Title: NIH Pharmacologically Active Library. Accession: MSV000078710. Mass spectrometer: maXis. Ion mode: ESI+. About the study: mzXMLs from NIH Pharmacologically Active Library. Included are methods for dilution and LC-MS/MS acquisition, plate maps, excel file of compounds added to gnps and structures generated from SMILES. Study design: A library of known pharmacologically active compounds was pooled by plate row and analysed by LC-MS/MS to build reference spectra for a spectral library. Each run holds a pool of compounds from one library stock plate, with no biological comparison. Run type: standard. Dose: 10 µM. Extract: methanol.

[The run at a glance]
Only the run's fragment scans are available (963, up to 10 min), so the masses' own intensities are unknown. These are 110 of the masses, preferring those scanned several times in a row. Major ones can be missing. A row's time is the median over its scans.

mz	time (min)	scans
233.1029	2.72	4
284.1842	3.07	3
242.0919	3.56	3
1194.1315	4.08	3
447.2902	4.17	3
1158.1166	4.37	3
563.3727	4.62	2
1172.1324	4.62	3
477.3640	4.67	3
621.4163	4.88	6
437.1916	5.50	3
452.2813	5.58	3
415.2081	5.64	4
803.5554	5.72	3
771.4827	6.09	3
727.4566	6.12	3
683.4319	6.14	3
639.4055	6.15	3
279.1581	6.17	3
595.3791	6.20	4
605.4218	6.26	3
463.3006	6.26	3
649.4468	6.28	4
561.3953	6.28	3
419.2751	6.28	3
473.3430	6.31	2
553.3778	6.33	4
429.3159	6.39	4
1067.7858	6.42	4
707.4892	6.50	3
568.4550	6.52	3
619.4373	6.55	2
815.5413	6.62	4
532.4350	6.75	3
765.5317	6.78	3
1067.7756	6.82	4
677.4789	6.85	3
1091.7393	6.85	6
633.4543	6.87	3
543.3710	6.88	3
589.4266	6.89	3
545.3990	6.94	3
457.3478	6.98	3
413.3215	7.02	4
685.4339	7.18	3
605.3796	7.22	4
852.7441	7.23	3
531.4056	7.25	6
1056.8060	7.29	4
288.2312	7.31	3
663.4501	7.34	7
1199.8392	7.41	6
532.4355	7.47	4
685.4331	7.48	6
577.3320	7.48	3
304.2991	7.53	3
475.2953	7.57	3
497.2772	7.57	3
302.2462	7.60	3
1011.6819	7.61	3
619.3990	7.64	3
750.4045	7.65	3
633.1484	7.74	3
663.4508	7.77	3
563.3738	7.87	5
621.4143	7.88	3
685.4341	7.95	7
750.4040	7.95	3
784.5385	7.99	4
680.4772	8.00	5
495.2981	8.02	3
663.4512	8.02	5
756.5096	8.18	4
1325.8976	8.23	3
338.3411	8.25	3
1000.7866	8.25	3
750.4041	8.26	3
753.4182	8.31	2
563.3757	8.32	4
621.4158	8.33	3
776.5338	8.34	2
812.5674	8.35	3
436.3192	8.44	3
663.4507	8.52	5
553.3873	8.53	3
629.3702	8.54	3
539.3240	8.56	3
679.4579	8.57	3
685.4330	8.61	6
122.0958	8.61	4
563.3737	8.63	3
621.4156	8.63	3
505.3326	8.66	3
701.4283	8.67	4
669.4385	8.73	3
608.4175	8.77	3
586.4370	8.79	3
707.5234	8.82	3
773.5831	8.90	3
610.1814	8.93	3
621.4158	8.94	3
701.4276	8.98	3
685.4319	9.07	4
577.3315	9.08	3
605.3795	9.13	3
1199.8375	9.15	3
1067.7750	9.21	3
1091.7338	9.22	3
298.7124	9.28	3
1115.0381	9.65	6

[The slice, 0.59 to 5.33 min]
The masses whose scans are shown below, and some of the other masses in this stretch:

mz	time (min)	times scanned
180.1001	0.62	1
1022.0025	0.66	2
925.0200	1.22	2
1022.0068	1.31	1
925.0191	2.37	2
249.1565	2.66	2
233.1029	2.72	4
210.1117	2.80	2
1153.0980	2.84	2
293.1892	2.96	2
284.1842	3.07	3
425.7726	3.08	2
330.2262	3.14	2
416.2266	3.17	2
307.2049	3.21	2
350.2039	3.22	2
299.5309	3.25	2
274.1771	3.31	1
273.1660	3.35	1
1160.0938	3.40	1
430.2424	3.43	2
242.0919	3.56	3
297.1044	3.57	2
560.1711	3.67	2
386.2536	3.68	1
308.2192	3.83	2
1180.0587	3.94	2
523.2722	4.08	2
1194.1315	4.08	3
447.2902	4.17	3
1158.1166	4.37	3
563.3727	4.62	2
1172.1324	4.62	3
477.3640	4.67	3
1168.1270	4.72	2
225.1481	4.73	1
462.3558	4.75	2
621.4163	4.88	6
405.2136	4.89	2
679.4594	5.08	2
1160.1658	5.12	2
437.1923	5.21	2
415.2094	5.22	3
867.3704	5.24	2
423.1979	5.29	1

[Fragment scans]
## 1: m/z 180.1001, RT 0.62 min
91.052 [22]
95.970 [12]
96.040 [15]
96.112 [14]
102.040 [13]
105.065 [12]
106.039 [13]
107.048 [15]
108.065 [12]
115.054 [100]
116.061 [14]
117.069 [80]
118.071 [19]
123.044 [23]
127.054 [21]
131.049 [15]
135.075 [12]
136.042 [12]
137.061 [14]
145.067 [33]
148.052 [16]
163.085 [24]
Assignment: Best ion formula, uncertain: C10H14NO2+.
Fragment ions: 107.048 = C7H7O+ loss of C3H7NO | 115.054 = C9H7+ | 117.069 = C9H9+ loss of CH5NO2 | 123.044 = C7H7O2+ loss of C3H7N | 127.054 = C10H7+ loss of 2 H2O + NH3 | 131.049 = C9H7O+ | 137.061 = C8H9O2+ loss of C2H5N
Candidates for C10H13NO2 [M+H]+, with the chance of each: Salsolinol, CC1NCCc2cc(O)c(O)cc21, p=0.32 | ADTN, NC1CCc2cc(O)c(O)cc2C1, p=0.14 | something else, p=0.54

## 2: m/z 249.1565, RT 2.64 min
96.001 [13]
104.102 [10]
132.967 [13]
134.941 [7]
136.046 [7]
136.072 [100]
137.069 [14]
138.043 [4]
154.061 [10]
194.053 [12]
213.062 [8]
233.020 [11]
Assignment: The ion is C12H22N2NaO2+. This scan alone may not settle the call.
Fragment ions: 136.072 = C6H11NNaO+ loss of C6H11NO

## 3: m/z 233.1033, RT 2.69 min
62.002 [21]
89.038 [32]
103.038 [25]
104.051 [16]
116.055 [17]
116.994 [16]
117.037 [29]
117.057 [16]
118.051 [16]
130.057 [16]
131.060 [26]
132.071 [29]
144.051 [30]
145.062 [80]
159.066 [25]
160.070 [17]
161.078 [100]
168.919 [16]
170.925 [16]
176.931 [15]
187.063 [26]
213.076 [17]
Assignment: The ion is C11H13N4O2+. Much of the strong signal is not assigned to this ion.

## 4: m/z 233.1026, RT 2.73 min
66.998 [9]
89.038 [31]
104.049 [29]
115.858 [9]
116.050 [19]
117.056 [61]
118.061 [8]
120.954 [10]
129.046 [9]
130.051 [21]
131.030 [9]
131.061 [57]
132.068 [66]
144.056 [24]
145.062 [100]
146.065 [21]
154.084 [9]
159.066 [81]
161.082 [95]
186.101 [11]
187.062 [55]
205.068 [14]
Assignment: The ion is C11H13N4O2+.
Fragment ions: 89.038 = C7H5+ loss of C4H8N4O2 | 104.049 = C7H6N+ loss of C4H7N3O2 | 116.050 = C8H6N+ loss of C3H7N3O2 | 131.061 = C8H7N2+ loss of C3H6N2O2 | 144.056 = C8H6N3+ loss of C3H7NO2 | 159.066 = C8H7N4+ loss of C3H6O2 | 161.082 = C8H9N4+ loss of C3H4O2 | 187.062 = C9H7N4O+ loss of C2H6O

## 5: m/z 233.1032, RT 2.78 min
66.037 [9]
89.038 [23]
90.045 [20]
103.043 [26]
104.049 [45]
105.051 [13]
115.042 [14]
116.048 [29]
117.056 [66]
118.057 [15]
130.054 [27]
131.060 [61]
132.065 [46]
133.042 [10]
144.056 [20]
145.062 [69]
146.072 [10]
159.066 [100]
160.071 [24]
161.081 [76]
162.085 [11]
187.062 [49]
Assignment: The ion is C11H13N4O2+.
Fragment ions: 89.038 = C7H5+ loss of C4H8N4O2 | 104.049 = C7H6N+ loss of C4H7N3O2 | 116.048 = C8H6N+ loss of C3H7N3O2 | 131.060 = C8H7N2+ loss of C3H6N2O2 | 144.056 = C8H6N3+ loss of C3H7NO2 | 146.072 = C8H8N3+ loss of C3H5NO2 | 159.066 = C8H7N4+ loss of C3H6O2 | 161.081 = C8H9N4+ loss of C3H4O2 | 187.062 = C9H7N4O+ loss of C2H6O

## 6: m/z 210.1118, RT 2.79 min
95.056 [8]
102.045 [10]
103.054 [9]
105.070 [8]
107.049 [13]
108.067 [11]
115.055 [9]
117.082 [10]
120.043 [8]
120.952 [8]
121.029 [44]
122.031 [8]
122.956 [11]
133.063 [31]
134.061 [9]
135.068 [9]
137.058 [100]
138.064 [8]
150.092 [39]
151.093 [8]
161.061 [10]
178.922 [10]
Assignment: Likely alpha-Methyltyrosine methyl ester, COC(=O)C(C)(N)Cc1ccc(O)cc1 (C11H15NO3, [M+H]+).
Fragment ions: 103.054 = C8H7+ loss of C3H9NO3 | 105.070 = C8H9+ loss of C3H7NO3 | 107.049 = C7H7O+ hydroxybenzyl | 108.067 = C3H10NO3+ loss of C8H6 | 115.055 = C9H7+ | 120.043 = C7H6NO+ loss of C4H10O2 | 121.029 = C7H5O2+ loss of C4H11NO | 133.063 = C9H9O+ loss of C2H7NO2 | 134.061 = C8H8NO+ loss of C3H8O2 | 137.058 = C8H9O2+ loss of C3H7NO | 150.092 = C9H12NO+ (piece *C(C)(N)Cc1ccc(O)cc1) | 161.061 = C10H9O2+
Candidates for C11H15NO3 [M+H]+, with the chance of each: alpha-Methyltyrosine methyl ester, COC(=O)C(C)(N)Cc1ccc(O)cc1, p=0.75 | methyl 2-amino-3-(3-hydroxyphenyl)-2-methylpropanoate, COC(=O)C(C)(N)Cc1cccc(O)c1, p=0.03 | something else, p=0.22

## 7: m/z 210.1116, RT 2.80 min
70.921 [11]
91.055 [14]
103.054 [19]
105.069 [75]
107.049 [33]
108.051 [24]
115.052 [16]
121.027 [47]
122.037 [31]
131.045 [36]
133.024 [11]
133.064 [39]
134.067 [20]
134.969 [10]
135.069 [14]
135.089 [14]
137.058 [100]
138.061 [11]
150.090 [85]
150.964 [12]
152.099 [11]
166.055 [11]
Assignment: Likely formula C11H15NO3 ([M+H]+, ion C11H16NO3+).
Fragment ions: 91.055 = C7H7+ loss of C4H9NO3 | 103.054 = C8H7+ loss of C3H9NO3 | 105.069 = C8H9+ loss of C3H7NO3 | 107.049 = C7H7O+ loss of C4H9NO2 | 121.027 = C7H5O2+ loss of C4H11NO | 133.064 = C9H9O+ loss of C2H7NO2 | 137.058 = C8H9O2+ loss of C3H7NO | 150.090 = C9H12NO+ loss of C2H4O2
Candidates for C11H15NO3 [M+H]+, with the chance of each: alpha-Methyltyrosine methyl ester, COC(=O)C(C)(N)Cc1ccc(O)cc1, p=0.31 | something else, p=0.69

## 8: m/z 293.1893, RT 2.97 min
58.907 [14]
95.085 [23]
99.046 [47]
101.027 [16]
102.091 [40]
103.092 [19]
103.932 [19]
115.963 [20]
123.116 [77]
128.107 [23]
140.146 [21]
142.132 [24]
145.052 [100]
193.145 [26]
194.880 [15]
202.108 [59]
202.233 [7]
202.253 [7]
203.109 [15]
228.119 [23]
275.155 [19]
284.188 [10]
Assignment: Best ion formula, uncertain: C16H25N2O3+. This scan alone may not settle the call.
Fragment ions: 95.085 = C7H11+ loss of C9H14N2O3 | 102.091 = C5H12NO+ loss of C11H13NO2 | 123.116 = C9H15+ loss of C7H10N2O3 | 128.107 = C7H14NO+ loss of C9H11NO2
Candidates for C16H24N2O3 [M+H]+, with the chance of each: C=CN1CCN(Cc2ccc(OC)c(OC)c2OC)CC1 (in silico), p=0.06 | COc1ccc(CN2CC3CNCC3C2)c(OC)c1OC, p=0.04 | something else, p=0.90

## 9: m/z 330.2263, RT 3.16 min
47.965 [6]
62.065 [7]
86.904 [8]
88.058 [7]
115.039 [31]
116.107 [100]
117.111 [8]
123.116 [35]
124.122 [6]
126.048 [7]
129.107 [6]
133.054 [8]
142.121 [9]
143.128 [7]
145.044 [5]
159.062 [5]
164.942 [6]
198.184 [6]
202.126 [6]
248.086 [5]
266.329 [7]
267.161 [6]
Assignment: Likely formula C17H31NO5 ([M+H]+, ion C17H32NO5+). This scan alone may not settle the call.
Fragment ions: 115.039 = C5H7O3+ | 116.107 = C6H14NO+ | 123.116 = C9H15+ | 142.121 = C8H16NO+ loss of C9H16O4 | 198.184 = C12H24NO+ loss of C5H8O4 | 267.161 = C15H23O4+

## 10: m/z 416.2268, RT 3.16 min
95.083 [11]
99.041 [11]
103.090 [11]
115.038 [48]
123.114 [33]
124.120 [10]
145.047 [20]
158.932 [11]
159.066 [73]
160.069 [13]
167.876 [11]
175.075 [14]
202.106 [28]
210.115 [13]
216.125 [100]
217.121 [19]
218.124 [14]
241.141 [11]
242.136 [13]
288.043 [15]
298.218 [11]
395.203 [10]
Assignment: Likely formula C20H33NO8 ([M+H]+, ion C20H34NO8+).
Fragment ions: 115.038 = C5H7O3+ | 159.066 = C7H11O4+ | 175.075 = C11H11O2+ | 202.106 = C9H16NO4+ | 216.125 = C10H18NO4+ | 217.121 = C14H17O2+ | 241.141 = C13H21O4+ loss of C7H13NO4 | 242.136 = C12H20NO4+ loss of C8H14O4
Candidates for C20H33NO8 [M+H]+, with the chance of each: COC(=O)CCC(=O)OCCN1C(C)(C)CC(OC(=O)CCC(=O)O)CC1(C)C (in silico), p=0.17 | something else, p=0.83

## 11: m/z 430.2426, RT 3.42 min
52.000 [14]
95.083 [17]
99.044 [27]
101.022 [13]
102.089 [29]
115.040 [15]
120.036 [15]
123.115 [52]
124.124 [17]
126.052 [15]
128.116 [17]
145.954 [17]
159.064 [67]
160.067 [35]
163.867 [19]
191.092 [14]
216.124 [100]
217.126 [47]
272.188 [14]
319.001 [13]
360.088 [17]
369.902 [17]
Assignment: Likely COC(=O)CCC(=O)OCCN1C(C)(C)CC(OC(=O)CCC(=O)OC)CC1(C)C (C21H35NO8, [M+H]+). This scan alone may not settle the call.
Fragment ions: 99.044 = C5H7O2+ | 101.022 = C4H5O3+ | 102.089 = C5H12NO+ | 115.040 = C5H7O3+ (piece *C(=O)CCC(=O)OC) | 123.115 = C9H15+ | 159.064 = C7H11O4+ (piece *CCOC(=O)CCC(=O)OC) | 191.092 = C8H15O5+ | 216.124 = C10H18NO4+ | 272.188 = C14H26NO4+ (piece *N1C(C)(C)CC(OC(=O)CCC(=O)OC)CC1(C)C)
Candidates for C21H35NO8 [M+H]+, with the chance of each: COC(=O)CCC(=O)OCCN1C(C)(C)CC(OC(=O)CCC(=O)OC)CC1(C)C, p=0.73 | something else, p=0.27

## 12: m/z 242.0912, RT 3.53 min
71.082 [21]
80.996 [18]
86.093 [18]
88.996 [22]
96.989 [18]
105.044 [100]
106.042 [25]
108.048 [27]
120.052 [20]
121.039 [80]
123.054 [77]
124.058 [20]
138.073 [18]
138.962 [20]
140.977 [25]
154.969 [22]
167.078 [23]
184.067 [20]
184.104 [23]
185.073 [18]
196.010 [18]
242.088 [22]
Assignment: [M+H]+ of C13H11N3O2; best candidate, uncertain: Salinazid, O=C(NN=Cc1ccccc1O)c1ccncc1. Much of the strong signal is not assigned to this ion.

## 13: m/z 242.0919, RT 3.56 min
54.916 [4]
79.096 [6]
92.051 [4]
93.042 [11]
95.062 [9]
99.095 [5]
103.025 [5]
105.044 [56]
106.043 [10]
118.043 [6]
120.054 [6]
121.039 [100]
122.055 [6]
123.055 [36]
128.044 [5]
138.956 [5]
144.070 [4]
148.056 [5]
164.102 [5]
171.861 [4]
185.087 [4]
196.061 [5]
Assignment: Likely Salinazid, O=C(NN=Cc1ccccc1O)c1ccncc1 (C13H11N3O2, [M+H]+).
Fragment ions: 92.051 = C6H6N+ loss of C7H6N2O2 | 95.062 = C5H7N2+ loss of C8H5NO2 | 105.044 = C6H5N2+ loss of C7H7NO2 | 120.054 = C6H6N3+ loss of C7H6O2 | 121.039 = C6H5N2O+ (piece *NC(=O)c1ccncc1) | 123.055 = C6H7N2O+ (piece *NC(=O)c1ccncc1) | 128.044 = C4H6N3O2+ loss of C9H6
Candidates for C13H11N3O2 [M+H]+, with the chance of each: Salinazid, O=C(NN=Cc1ccccc1O)c1ccncc1, p=0.80 | O=C(NN=Cc1ccc(O)cc1)c1ccncc1, p=0.06 | something else, p=0.14

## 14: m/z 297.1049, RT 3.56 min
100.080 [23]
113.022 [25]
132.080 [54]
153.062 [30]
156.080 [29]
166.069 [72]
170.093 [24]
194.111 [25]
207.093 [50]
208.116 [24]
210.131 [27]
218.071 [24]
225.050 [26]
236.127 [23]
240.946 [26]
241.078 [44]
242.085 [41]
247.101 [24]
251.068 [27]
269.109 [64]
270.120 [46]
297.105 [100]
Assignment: Best structure, with high confidence: Bentazepam, O=C1CN=C(c2ccccc2)c2c(sc3c2CCCC3)N1 (C17H16N2OS, [M+H]+).
Fragment ions: 132.080 = C9H10N+ loss of C8H7NOS | 156.080 = C11H10N+ loss of C6H7NOS | 166.069 = C9H12NS+ loss of C8H5NO | 225.050 = C13H9N2S+ loss of C4H8O | 241.078 = C14H13N2S+ loss of C3H4O | 269.109 = C16H17N2S+ loss of CO | 297.105 = C17H17N2OS+ (precursor)
Candidates for C17H16N2OS [M+H]+, with the chance of each: Bentazepam, O=C1CN=C(c2ccccc2)c2c(sc3c2CCCC3)N1, p=1.00 | something else, p=0.00

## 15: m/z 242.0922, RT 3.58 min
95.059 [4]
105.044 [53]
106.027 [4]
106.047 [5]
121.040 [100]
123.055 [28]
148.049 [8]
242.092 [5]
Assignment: Likely Salinazid, O=C(NN=Cc1ccccc1O)c1ccncc1 (C13H11N3O2, [M+H]+).
Fragment ions: 95.059 = C5H7N2+ loss of C8H5NO2 | 105.044 = C6H5N2+ loss of C7H7NO2 | 106.027 = C6H4NO+ (piece *C(=O)c1ccncc1) | 121.040 = C6H5N2O+ (piece *NC(=O)c1ccncc1) | 123.055 = C6H7N2O+ (piece *NC(=O)c1ccncc1) | 148.049 = C7H6N3O+ (piece *C=NNC(=O)c1ccncc1) | 242.092 = C13H12N3O2+ (precursor)
Candidates for C13H11N3O2 [M+H]+, with the chance of each: Salinazid, O=C(NN=Cc1ccccc1O)c1ccncc1, p=0.81 | O=C(NN=Cc1ccc(O)cc1)c1ccncc1, p=0.06 | something else, p=0.13

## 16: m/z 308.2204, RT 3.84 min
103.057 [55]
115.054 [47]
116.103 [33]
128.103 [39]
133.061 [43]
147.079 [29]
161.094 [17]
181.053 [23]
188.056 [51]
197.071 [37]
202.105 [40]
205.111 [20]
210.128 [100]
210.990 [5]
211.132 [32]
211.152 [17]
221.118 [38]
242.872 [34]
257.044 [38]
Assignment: Likely Betaxolol, CC(C)NCC(O)COc1ccc(CCOCC2CC2)cc1 (C18H29NO3, [M+H]+). Much of the strong signal is not assigned to this ion.

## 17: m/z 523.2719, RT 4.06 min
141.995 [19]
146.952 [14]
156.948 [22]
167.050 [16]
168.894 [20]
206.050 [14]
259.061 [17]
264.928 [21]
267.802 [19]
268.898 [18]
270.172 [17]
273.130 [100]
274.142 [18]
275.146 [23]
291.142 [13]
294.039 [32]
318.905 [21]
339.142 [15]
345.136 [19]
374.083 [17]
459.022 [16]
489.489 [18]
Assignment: Best ion formula, uncertain: C27H35N6O5+. This scan alone may not settle the call.
Fragment ions: 167.050 = C12H7O+ | 274.142 = C16H20NO3+

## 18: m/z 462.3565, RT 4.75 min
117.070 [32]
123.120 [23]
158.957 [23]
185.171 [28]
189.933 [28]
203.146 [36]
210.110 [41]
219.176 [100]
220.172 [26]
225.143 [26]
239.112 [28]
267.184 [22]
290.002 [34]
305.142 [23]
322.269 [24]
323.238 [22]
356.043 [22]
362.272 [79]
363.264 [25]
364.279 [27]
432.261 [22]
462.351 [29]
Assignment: Best ion formula, uncertain: C28H48NO4+.

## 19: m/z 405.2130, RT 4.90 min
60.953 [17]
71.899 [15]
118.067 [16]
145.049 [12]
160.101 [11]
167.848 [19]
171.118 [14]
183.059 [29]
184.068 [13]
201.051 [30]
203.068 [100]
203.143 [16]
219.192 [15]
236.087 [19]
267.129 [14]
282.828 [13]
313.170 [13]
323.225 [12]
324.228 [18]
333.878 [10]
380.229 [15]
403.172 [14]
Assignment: [M+H]+ of C26H26F2N2; best candidate, uncertain: flunarizine, Fc1ccc(C(c2ccc(F)cc2)N2CCN(CC=Cc3ccccc3)CC2)cc1. Likely class: Benzene and substituted derivatives.
Fragment ions: 171.118 = C13H15+ | 183.059 = C13H8F+ | 201.051 = C13H7F2+ | 203.068 = C13H9F2+ | 236.087 = C16H11FN+ loss of C10H16FN | 267.129 = C17H16FN2+ loss of C9H11F | 313.170 = C22H21N2+ loss of C4H6F2
Candidates for C26H26F2N2 [M+H]+, with the chance of each: flunarizine, Fc1ccc(C(c2ccc(F)cc2)N2CCN(CC=Cc3ccccc3)CC2)cc1, p=0.62 | something else, p=0.38

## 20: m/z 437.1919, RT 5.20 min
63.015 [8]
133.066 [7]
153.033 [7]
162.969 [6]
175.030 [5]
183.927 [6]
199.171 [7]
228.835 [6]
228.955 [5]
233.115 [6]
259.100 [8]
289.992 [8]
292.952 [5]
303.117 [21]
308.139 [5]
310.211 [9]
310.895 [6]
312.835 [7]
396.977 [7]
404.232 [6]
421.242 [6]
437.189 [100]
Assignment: Best ion formula, uncertain: C24H30NaO6+. Another ion of the same compound would help confirm this.

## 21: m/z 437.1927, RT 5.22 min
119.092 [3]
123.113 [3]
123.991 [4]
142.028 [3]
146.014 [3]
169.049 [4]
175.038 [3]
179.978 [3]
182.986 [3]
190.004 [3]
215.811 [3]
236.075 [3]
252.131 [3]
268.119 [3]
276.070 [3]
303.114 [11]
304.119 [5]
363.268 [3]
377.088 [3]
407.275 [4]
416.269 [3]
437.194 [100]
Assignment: Best ion formula, uncertain: C24H30NaO6+. Another ion of the same compound would help confirm this.

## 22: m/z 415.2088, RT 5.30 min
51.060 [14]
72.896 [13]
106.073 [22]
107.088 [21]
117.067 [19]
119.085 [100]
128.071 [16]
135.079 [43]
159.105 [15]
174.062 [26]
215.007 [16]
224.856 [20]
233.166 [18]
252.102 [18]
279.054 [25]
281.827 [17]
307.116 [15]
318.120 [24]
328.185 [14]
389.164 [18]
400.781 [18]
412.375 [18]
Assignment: Best ion formula, uncertain: C22H32NaO6+. This scan alone may not settle the call. Much of the strong signal is not assigned to this ion.

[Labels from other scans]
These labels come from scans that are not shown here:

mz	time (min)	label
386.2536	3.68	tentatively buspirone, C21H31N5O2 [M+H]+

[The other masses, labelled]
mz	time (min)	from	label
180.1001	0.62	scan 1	tentatively C10H14NO2+
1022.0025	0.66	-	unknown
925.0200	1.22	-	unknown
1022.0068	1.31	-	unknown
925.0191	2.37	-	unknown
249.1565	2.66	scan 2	probably C12H22N2NaO2+
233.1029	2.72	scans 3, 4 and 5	probably C11H13N4O2+ (the spectrum may be mixed)
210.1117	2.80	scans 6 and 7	likely alpha-Methyltyrosine methyl ester, C11H15NO3 [M+H]+
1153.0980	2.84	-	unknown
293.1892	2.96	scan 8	tentatively C16H25N2O3+
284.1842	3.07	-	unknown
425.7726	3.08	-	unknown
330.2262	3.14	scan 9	probably C17H31NO5 [M+H]+
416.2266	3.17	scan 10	probably C20H33NO8 [M+H]+
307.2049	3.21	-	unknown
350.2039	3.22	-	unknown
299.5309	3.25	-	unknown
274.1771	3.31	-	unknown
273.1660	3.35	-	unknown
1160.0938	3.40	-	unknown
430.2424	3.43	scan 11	likely COC(=O)CCC(=O)OCCN1C(C)(C)CC(OC(=O)CCC(=O)OC)CC1(C)C, C21H35NO8 [M+H]+, usually a lab contaminant
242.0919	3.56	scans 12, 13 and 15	likely Salinazid, C13H11N3O2 [M+H]+
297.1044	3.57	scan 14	Bentazepam, C17H16N2OS [M+H]+
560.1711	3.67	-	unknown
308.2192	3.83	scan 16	likely Betaxolol, C18H29NO3 [M+H]+ (the spectrum may be mixed)
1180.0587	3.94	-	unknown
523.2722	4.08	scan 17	tentatively C27H35N6O5+
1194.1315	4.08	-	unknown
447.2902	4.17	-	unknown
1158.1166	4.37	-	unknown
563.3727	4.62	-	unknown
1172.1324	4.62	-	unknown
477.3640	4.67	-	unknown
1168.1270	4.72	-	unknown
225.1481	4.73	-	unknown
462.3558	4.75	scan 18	tentatively C28H48NO4+
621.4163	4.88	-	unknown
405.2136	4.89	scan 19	tentatively flunarizine, C26H26F2N2 [M+H]+
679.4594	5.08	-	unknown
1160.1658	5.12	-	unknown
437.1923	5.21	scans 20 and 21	tentatively C24H30NaO6+
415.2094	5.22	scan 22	tentatively C22H32NaO6+ (the spectrum may be mixed)
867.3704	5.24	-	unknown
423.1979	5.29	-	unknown